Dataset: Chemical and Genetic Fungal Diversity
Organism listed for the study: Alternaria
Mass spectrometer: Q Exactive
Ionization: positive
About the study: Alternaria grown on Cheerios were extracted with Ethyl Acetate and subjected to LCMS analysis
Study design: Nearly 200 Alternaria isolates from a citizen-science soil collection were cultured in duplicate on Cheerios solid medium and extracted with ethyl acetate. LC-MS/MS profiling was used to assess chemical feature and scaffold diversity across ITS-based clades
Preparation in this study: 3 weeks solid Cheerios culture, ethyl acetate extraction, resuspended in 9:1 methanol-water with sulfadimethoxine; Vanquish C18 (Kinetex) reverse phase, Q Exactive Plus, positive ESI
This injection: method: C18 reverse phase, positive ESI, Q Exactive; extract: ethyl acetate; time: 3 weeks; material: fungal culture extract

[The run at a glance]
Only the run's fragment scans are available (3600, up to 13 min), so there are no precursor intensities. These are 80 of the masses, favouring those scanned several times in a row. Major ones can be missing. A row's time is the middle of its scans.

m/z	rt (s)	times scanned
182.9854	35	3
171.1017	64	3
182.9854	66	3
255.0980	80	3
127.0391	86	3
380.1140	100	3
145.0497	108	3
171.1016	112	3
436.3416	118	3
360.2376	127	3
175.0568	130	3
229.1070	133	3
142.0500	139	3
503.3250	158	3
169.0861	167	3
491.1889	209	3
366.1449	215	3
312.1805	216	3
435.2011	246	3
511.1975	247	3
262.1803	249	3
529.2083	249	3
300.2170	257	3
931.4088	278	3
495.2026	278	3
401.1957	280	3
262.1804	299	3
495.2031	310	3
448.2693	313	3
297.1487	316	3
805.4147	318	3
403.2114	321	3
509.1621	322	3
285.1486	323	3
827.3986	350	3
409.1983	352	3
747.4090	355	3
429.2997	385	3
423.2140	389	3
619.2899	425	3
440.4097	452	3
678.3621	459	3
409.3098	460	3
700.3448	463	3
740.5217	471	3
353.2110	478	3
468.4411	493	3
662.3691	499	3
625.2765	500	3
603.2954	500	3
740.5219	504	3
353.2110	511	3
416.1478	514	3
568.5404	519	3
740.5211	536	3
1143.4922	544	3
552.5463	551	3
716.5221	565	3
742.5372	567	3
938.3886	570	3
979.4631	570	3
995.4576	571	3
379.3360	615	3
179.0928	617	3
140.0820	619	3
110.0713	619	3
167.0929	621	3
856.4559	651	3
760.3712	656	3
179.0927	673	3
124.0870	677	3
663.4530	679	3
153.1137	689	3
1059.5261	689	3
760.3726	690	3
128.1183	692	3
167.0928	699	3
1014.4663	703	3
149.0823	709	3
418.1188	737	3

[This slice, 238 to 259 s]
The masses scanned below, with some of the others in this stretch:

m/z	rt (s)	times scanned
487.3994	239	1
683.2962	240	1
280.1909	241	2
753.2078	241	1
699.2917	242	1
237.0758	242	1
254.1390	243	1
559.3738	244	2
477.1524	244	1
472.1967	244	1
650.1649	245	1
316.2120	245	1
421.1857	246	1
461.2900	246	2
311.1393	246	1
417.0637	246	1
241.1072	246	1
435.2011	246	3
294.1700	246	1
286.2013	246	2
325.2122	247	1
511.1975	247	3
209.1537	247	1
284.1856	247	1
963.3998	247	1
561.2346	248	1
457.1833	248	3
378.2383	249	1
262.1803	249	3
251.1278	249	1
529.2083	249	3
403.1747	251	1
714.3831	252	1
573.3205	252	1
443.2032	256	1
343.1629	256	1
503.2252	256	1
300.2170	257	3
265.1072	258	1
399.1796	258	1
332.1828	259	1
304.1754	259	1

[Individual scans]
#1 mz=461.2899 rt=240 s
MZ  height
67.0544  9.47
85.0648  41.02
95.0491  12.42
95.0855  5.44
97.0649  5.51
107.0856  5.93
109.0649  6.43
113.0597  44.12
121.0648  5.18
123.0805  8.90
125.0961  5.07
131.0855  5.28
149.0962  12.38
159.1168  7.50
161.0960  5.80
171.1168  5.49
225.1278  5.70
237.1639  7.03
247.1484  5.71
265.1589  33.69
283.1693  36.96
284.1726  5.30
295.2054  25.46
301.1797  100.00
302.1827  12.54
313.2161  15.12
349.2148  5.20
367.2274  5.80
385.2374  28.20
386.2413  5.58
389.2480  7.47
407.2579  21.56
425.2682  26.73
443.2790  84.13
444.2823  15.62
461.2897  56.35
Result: The ion is C27H41O6+. Class: Steroids and steroid derivatives.
Peak formulas, by exact mass: 67.0544 C5H7+; 85.0648 C5H9O+; 95.0491 C6H7O+; 95.0855 C7H11+; 97.0649 C6H9O+; 107.0856 C8H11+; 109.0649 C7H9O+; 113.0597 C6H9O2+; 121.0648 C8H9O+; 123.0805 C8H11O+; 125.0961 C8H13O+; 131.0855 C10H11+; 149.0962 C10H13O+; 159.1168 C12H15+; 161.0960 C11H13O+; 171.1168 C13H15+; 225.1278 C16H17O+; 237.1639 C18H21+; 247.1484 C19H19+; 283.1693 C19H23O2+ (loss of C8H18O4); 295.2054 C21H27O+ (loss of C6H14O5); 301.1797 C19H25O3+ (loss of C8H16O3); 313.2161 C21H29O2+ (loss of C6H12O4); 367.2274 C24H31O3+; 385.2374 C24H33O4+ (loss of C3H8O2); 389.2480 C27H33O2+; 407.2579 C27H35O3+ (loss of 3 H2O); 425.2682 C27H37O4+ (loss of 2 H2O); 443.2790 C27H39O5+ (loss of H2O); 461.2897 precursor

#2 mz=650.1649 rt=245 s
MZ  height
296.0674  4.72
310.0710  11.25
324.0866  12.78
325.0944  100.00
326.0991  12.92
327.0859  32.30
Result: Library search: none. Candidate ion formulas, none certain: C22H33N3NaO18+ 0.13; C28H32N3O13S+ 0.10.

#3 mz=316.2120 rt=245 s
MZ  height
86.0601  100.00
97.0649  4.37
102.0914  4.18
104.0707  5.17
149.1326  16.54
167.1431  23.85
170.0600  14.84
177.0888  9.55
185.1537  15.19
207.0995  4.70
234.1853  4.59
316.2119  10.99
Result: Ion C16H30NO5+, likely [M+H]+ of C16H29NO5; structure open. Class: Carboxylic acids and derivatives.
Peak formulas, by exact mass: 86.0601 C4H8NO+; 97.0649 C6H9O+; 102.0914 C5H12NO+; 104.0707 C4H10NO2+; 149.1326 C11H17+ (loss of C5H13NO5); 167.1431 C11H19O+ (loss of C5H11NO4); 185.1537 C11H21O2+ (loss of C5H9NO3); 234.1853 C15H24NO+; 316.2119 precursor
Chance of each structure for C16H29NO5 [M+H]+: 0.11 O=C(O)CCCCCCCCCCC(=O)NCCCC(=O)O (in silico); 0.89 not listed

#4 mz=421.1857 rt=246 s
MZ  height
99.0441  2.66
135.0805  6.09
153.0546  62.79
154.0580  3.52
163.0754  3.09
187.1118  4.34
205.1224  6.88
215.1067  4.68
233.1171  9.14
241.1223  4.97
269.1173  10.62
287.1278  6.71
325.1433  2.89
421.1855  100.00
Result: Ion C22H29O8+, likely [M+H]+ of C22H28O8; structure open.
Peak formulas, by exact mass: 99.0441 C5H7O2+; 135.0805 C9H11O+; 153.0546 C8H9O3+; 163.0754 C10H11O2+; 187.1118 C13H15O+; 205.1224 C13H17O2+; 215.1067 C14H15O2+; 233.1171 C14H17O3+ (loss of C8H12O5); 241.1223 C16H17O2+ (loss of C6H12O6); 269.1173 C17H17O3+ (loss of C5H12O5); 287.1278 C17H19O4+ (loss of C5H10O4); 325.1433 C20H21O4+; 421.1855 precursor
Chance of each structure for C22H28O8 [M+H]+: 0.08 Emerone A, Cc1oc(=O)c2c(c1C)OC1(C)C(O)C(=O)C3(O)C(C)(C)C(=O)CC3(O)C(C)C1C2; 0.07 Aspertetranone C, Cc1oc(=O)c2c(c1C)OC1(C)C(C2)C(C)C2(O)CC(=O)C(C)(C)C(=O)C2(O)C1O; 0.85 not listed

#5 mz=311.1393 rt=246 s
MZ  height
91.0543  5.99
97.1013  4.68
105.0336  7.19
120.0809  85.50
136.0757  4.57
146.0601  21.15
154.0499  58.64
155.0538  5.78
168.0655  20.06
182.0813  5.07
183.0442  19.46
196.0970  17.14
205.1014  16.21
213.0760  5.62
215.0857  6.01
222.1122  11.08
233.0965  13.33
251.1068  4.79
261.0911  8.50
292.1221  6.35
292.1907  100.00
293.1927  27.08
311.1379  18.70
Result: Ion C18H19N2O3+, likely [M+H]+ of C18H18N2O3; structure open. Class: Carboxylic acids and derivatives. A better scan would help confirm this.
Peak formulas, by exact mass: 91.0543 C7H7+; 97.1013 C7H13+; 105.0336 C7H5O+; 120.0809 C8H10N+ (loss of C10H9NO3); 136.0757 C8H10NO+ (loss of C10H9NO2); 146.0601 C9H8NO+ (loss of C9H11NO2); 154.0499 C7H8NO3+ (loss of C11H11N); 168.0655 C8H10NO3+ (loss of C10H9N); 182.0813 C9H12NO3+ (loss of C9H7N); 183.0442 C12H7O2+ (loss of C6H12N2O); 196.0970 C10H14NO3+ (loss of C8H5N); 205.1014 C16H13+ (loss of C2H6N2O3); 215.0857 C17H11+; 222.1122 C12H16NO3+ (loss of C6H3N); 233.0965 C17H13O+ (loss of CH6N2O2); 251.1068 C17H15O2+ (loss of CH4N2O); 311.1379 precursor

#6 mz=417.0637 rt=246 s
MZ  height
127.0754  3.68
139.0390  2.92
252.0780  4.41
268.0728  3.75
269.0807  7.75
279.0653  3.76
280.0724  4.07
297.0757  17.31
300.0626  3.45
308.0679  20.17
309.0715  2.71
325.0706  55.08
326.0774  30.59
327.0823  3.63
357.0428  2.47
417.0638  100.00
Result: Reads as metal adduct ion.

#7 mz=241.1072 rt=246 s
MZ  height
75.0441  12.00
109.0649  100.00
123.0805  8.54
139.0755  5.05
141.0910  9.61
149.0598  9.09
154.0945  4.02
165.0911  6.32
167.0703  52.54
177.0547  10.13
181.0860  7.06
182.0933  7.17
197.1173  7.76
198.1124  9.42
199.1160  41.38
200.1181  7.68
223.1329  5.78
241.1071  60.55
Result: Ion formula probably C12H17O5+.
Peak formulas, by exact mass: 75.0441 C3H7O2+ (loss of C9H10O3); 109.0649 C7H9O+ (loss of C5H8O4); 123.0805 C8H11O+ (loss of C4H6O4); 139.0755 C8H11O2+ (loss of C4H6O3); 141.0910 C8H13O2+ (loss of C4H4O3); 149.0598 C9H9O2+ (loss of C3H8O3); 165.0911 C10H13O2+ (loss of C2H4O3); 167.0703 C9H11O3+ (loss of C3H6O2); 177.0547 C10H9O3+; 181.0860 C10H13O3+ (loss of C2H4O2); 197.1173 C11H17O3+ (loss of CO2); 241.1071 precursor
Chance of each structure for C12H16O5 [M+H]+: 0.14 Fusarilactone A, COc1cc(=O)oc2c1COC(C)(OC)C2C; 0.11 CCOC(=O)C1(O)COC2=C1C(=O)CCCC2; 0.09 CCOC(=O)C1CC(=O)C2CCCC1C(=O)O2; 0.66 not listed

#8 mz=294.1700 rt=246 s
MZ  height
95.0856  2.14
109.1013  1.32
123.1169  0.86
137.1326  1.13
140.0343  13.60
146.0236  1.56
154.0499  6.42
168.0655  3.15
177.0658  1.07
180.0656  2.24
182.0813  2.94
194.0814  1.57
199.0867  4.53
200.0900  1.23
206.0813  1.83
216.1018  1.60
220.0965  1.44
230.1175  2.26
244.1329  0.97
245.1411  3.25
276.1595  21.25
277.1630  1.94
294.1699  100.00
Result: The ion is C16H24NO4+.
Peak formulas, by exact mass: 95.0856 C7H11+ (loss of C9H13NO4); 109.1013 C8H13+ (loss of C8H11NO4); 123.1169 C9H15+ (loss of C7H9NO4); 137.1326 C10H17+ (loss of C6H7NO4); 140.0343 C6H6NO3+ (loss of C10H18O); 154.0499 C7H8NO3+ (loss of C9H16O); 168.0655 C8H10NO3+ (loss of C8H14O); 180.0656 C9H10NO3+ (loss of C7H14O); 182.0813 C9H12NO3+ (loss of C7H12O); 194.0814 C10H12NO3+ (loss of C6H12O); 206.0813 C11H12NO3+ (loss of C5H12O); 216.1018 C13H14NO2+; 220.0965 C12H14NO3+ (loss of C4H10O); 230.1175 C14H16NO2+; 244.1329 C15H18NO2+; 245.1411 C15H19NO2+•; 276.1595 C16H22NO3+ (loss of H2O); 294.1699 precursor

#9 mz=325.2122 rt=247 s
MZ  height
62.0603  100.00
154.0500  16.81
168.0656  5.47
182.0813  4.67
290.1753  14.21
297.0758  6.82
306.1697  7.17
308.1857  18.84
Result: The ion is C17H29N2O4+.
Peak formulas, by exact mass: 62.0603 C2H8NO+; 154.0500 C7H8NO3+ (loss of C10H21NO); 168.0656 C8H10NO3+ (loss of C9H19NO); 182.0813 C9H12NO3+ (loss of C8H17NO); 290.1753 C17H24NO3+ (loss of H2O + NH3); 308.1857 C17H26NO4+ (loss of NH3)

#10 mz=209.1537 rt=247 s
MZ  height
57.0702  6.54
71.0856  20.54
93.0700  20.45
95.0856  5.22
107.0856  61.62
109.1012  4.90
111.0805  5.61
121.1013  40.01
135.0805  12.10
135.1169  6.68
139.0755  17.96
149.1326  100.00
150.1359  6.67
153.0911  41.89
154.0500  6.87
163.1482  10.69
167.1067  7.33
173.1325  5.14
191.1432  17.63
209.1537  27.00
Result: The ion is C13H21O2+.
Peak formulas, by exact mass: 57.0702 C4H9+ (loss of C9H12O2); 71.0856 C5H11+ (loss of C8H10O2); 93.0700 C7H9+ (loss of C6H12O2); 95.0856 C7H11+ (loss of C6H10O2); 107.0856 C8H11+ (loss of C5H10O2); 109.1012 C8H13+ (loss of C5H8O2); 111.0805 C7H11O+ (loss of C6H10O); 121.1013 C9H13+ (loss of C4H8O2); 135.0805 C9H11O+ (loss of C4H10O); 135.1169 C10H15+ (loss of C3H6O2); 139.0755 C8H11O2+ (loss of C5H10); 149.1326 C11H17+ (loss of C2H4O2); 153.0911 C9H13O2+ (loss of C4H8); 163.1482 C12H19+ (loss of CH2O2); 167.1067 C10H15O2+ (loss of C3H6); 173.1325 C13H17+ (loss of 2 H2O); 191.1432 C13H19O+ (loss of H2O); 209.1537 precursor

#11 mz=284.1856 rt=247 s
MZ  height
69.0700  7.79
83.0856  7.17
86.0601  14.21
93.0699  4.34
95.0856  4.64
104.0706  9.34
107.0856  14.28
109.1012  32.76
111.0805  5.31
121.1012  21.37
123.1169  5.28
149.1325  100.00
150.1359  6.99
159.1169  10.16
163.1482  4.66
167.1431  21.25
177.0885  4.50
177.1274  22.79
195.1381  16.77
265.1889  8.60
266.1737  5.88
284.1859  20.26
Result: The ion is C15H26NO4+.
Peak formulas, by exact mass: 69.0700 C5H9+; 83.0856 C6H11+; 86.0601 C4H8NO+ (loss of C11H18O3); 93.0699 C7H9+ (loss of C8H17NO4); 95.0856 C7H11+ (loss of C8H15NO4); 104.0706 C4H10NO2+ (loss of C11H16O2); 107.0856 C8H11+ (loss of C7H15NO4); 109.1012 C8H13+ (loss of C7H13NO4); 111.0805 C7H11O+ (loss of C8H15NO3); 121.1012 C9H13+ (loss of C6H13NO4); 123.1169 C9H15+ (loss of C6H11NO4); 149.1325 C11H17+ (loss of C4H9NO4); 159.1169 C12H15+; 163.1482 C12H19+ (loss of C3H7NO4); 167.1431 C11H19O+ (loss of C4H7NO3); 177.1274 C12H17O+ (loss of C3H9NO3); 195.1381 C12H19O2+ (loss of C3H7NO2); 284.1859 precursor

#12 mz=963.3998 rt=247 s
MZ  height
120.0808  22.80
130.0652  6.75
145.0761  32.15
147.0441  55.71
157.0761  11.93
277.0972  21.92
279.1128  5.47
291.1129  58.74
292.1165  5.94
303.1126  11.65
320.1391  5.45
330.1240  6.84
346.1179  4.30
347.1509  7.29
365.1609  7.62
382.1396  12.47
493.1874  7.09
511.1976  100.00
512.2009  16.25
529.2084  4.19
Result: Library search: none. No formula scored well. Fragments with one fitting formula: 157.0761 C10H9N2+, 145.0761 C9H9N2+, 130.0652 C9H8N+, 120.0808 C8H10N+.

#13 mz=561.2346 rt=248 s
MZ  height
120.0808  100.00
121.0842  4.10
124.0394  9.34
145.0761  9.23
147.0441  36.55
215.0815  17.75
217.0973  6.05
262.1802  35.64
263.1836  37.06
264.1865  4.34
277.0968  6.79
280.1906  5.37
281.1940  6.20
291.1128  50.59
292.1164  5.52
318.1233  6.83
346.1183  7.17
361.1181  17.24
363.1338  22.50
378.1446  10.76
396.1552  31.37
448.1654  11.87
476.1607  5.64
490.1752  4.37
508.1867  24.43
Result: The ion is C30H33N4O7+. Class: Carboxylic acids and derivatives.
Peak formulas, by exact mass: 120.0808 C8H10N+; 124.0394 C6H6NO2+; 145.0761 C9H9N2+; 147.0441 C9H7O2+; 215.0815 C12H11N2O2+; 217.0973 C12H13N2O2+; 262.1802 C16H24NO2+; 277.0968 C17H13N2O2+; 280.1906 C16H26NO3+; 291.1128 C18H15N2O2+; 318.1233 C19H16N3O2+; 346.1183 C20H16N3O3+; 361.1181 C21H17N2O4+; 363.1338 C21H19N2O4+ (loss of C9H14N2O3); 378.1446 C21H20N3O4+ (loss of C9H13NO3); 396.1552 C21H22N3O5+ (loss of C9H11NO2); 448.1654 C28H22N3O3+; 476.1607 C29H22N3O4+; 490.1752 C30H24N3O4+; 508.1867 C30H26N3O5+ (loss of 2 H2O + NH3)

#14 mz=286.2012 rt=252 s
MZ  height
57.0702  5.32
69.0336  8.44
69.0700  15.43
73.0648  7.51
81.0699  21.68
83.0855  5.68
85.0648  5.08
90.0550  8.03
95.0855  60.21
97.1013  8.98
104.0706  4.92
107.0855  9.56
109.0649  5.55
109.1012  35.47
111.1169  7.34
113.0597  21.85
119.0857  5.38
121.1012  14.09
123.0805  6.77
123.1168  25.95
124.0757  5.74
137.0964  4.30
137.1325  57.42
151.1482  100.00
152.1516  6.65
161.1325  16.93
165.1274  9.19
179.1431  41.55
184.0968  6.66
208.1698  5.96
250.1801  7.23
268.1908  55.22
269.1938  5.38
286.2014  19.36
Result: The ion is C15H28NO4+.
Peak formulas, by exact mass: 57.0702 C4H9+; 69.0336 C4H5O+; 69.0700 C5H9+; 73.0648 C4H9O+; 81.0699 C6H9+; 83.0855 C6H11+; 85.0648 C5H9O+; 90.0550 C3H8NO2+ (loss of C12H20O2); 95.0855 C7H11+ (loss of C8H17NO4); 97.1013 C7H13+ (loss of C8H15NO4); 104.0706 C4H10NO2+ (loss of C11H18O2); 107.0855 C8H11+ (loss of C7H17NO4); 109.0649 C7H9O+ (loss of C8H19NO3); 109.1012 C8H13+ (loss of C7H15NO4); 111.1169 C8H15+ (loss of C7H13NO4); 113.0597 C6H9O2+ (loss of C9H19NO2); 119.0857 C9H11+; 121.1012 C9H13+ (loss of C6H15NO4); 123.0805 C8H11O+ (loss of C7H17NO3); 123.1168 C9H15+ (loss of C6H13NO4); 124.0757 C7H10NO+ (loss of C8H18O3); 137.0964 C9H13O+ (loss of C6H15NO3); 137.1325 C10H17+ (loss of C5H11NO4); 151.1482 C11H19+ (loss of C4H9NO4); 161.1325 C12H17+; 165.1274 C11H17O+ (loss of C4H11NO3); 179.1431 C12H19O+ (loss of C3H9NO3); 184.0968 C9H14NO3+ (loss of C6H14O); 208.1698 C13H22NO+ (loss of C2H6O3); 250.1801 C15H24NO2+ (loss of 2 H2O); 268.1908 C15H26NO3+ (loss of H2O); 286.2014 precursor

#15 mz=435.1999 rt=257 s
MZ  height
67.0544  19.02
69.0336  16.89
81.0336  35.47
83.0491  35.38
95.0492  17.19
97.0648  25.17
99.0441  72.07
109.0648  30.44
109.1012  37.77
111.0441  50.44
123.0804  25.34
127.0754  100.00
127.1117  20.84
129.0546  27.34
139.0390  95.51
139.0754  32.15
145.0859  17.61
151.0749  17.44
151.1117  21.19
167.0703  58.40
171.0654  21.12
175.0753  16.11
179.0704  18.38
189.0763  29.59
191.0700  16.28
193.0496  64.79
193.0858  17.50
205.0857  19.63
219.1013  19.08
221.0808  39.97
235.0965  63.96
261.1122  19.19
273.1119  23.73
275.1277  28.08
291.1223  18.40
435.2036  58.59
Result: Ion C23H31O8+, likely [M+H]+ of C23H30O8; structure open.
Peak formulas, by exact mass: 67.0544 C5H7+; 69.0336 C4H5O+; 81.0336 C5H5O+; 83.0491 C5H7O+; 95.0492 C6H7O+; 97.0648 C6H9O+; 99.0441 C5H7O2+; 109.0648 C7H9O+; 109.1012 C8H13+; 111.0441 C6H7O2+; 123.0804 C8H11O+; 127.0754 C7H11O2+; 127.1117 C8H15O+; 129.0546 C6H9O3+; 139.0390 C7H7O3+; 139.0754 C8H11O2+; 145.0859 C7H13O3+; 151.0749 C9H11O2+; 151.1117 C10H15O+; 167.0703 C9H11O3+; 171.0654 C8H11O4+; 175.0753 C11H11O2+; 179.0704 C10H11O3+; 189.0763 C8H13O5+; 191.0700 C11H11O3+; 193.0496 C10H9O4+; 193.0858 C11H13O3+; 205.0857 C12H13O3+; 219.1013 C13H15O3+; 221.0808 C12H13O4+; 235.0965 C13H15O4+; 261.1122 C15H17O4+ (loss of C8H14O4); 273.1119 C16H17O4+ (loss of C7H14O4); 275.1277 C16H19O4+ (loss of C7H12O4); 291.1223 C16H19O5+ (loss of C7H12O3); 435.2036 precursor

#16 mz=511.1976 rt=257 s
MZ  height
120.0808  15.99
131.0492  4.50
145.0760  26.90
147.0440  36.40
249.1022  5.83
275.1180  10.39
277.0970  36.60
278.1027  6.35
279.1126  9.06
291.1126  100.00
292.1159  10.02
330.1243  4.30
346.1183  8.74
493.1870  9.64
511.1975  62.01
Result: Ion C29H27N4O5+, likely [M+H]+ of C29H26N4O5; structure open.
Peak formulas, by exact mass: 120.0808 C8H10N+; 131.0492 C9H7O+; 145.0760 C9H9N2+; 147.0440 C9H7O2+; 249.1022 C16H13N2O+; 275.1180 C18H15N2O+; 277.0970 C17H13N2O2+; 279.1126 C17H15N2O2+; 291.1126 C18H15N2O2+; 330.1243 C20H16N3O2+ (loss of C9H11NO3); 346.1183 C20H16N3O3+ (loss of C9H11NO2); 493.1870 C29H25N4O4+ (loss of H2O); 511.1975 precursor

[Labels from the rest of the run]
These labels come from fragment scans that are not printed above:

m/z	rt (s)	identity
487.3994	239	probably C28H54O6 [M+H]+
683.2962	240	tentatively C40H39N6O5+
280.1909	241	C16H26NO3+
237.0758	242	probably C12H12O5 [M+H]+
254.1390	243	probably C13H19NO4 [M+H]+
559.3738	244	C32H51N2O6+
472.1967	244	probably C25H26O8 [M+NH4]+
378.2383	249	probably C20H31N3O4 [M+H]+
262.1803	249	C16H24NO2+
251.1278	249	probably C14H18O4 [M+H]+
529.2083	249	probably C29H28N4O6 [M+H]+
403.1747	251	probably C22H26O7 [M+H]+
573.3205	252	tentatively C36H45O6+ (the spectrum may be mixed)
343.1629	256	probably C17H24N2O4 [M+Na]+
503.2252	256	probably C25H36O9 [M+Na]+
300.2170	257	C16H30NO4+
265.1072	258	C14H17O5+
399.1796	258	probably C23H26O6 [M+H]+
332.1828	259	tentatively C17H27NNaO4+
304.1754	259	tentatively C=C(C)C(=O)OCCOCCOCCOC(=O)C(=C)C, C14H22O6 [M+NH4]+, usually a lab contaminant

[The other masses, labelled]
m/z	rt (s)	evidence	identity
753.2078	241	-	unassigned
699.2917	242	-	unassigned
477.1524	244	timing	probably [M+Na]+ of the molecule that gives 472.1967 (C25H26O8)
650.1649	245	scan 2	unassigned
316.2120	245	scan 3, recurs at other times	probably C16H29NO5 [M+H]+ (perhaps background, or a peak's tail)
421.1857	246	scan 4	probably C22H28O8 [M+H]+
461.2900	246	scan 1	C27H41O6+
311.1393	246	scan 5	probably C18H18N2O3 [M+H]+
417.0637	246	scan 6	probably a metal adduct ion
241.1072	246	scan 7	tentatively C12H17O5+
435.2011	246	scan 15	probably C23H30O8 [M+H]+
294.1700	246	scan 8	C16H24NO4+
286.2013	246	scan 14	C15H28NO4+
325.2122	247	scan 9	C17H29N2O4+
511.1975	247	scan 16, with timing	probably [M+H-H2O]+ of the molecule that gives 529.2083 (C29H28N4O6)
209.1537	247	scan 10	C13H21O2+
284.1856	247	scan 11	C15H26NO4+
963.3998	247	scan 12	unassigned
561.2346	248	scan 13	C30H33N4O7+
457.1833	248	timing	probably [M+Na]+ of the molecule that gives 435.2011 (C23H30O8)
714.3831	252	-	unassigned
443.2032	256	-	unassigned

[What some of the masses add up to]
- At 244 s, 2 masses probably come from one molecule, C25H26O8: 472.1967 [M+NH4]+ and 477.1524 [M+Na]+.
- At 246 s, 2 masses probably come from one molecule, C23H30O8: 435.2011 [M+H]+ and 457.1833 [M+Na]+.
- At 249 s, 2 masses probably come from one molecule, C29H28N4O6: 529.2083 [M+H]+ and 511.1975 [M+H-H2O]+.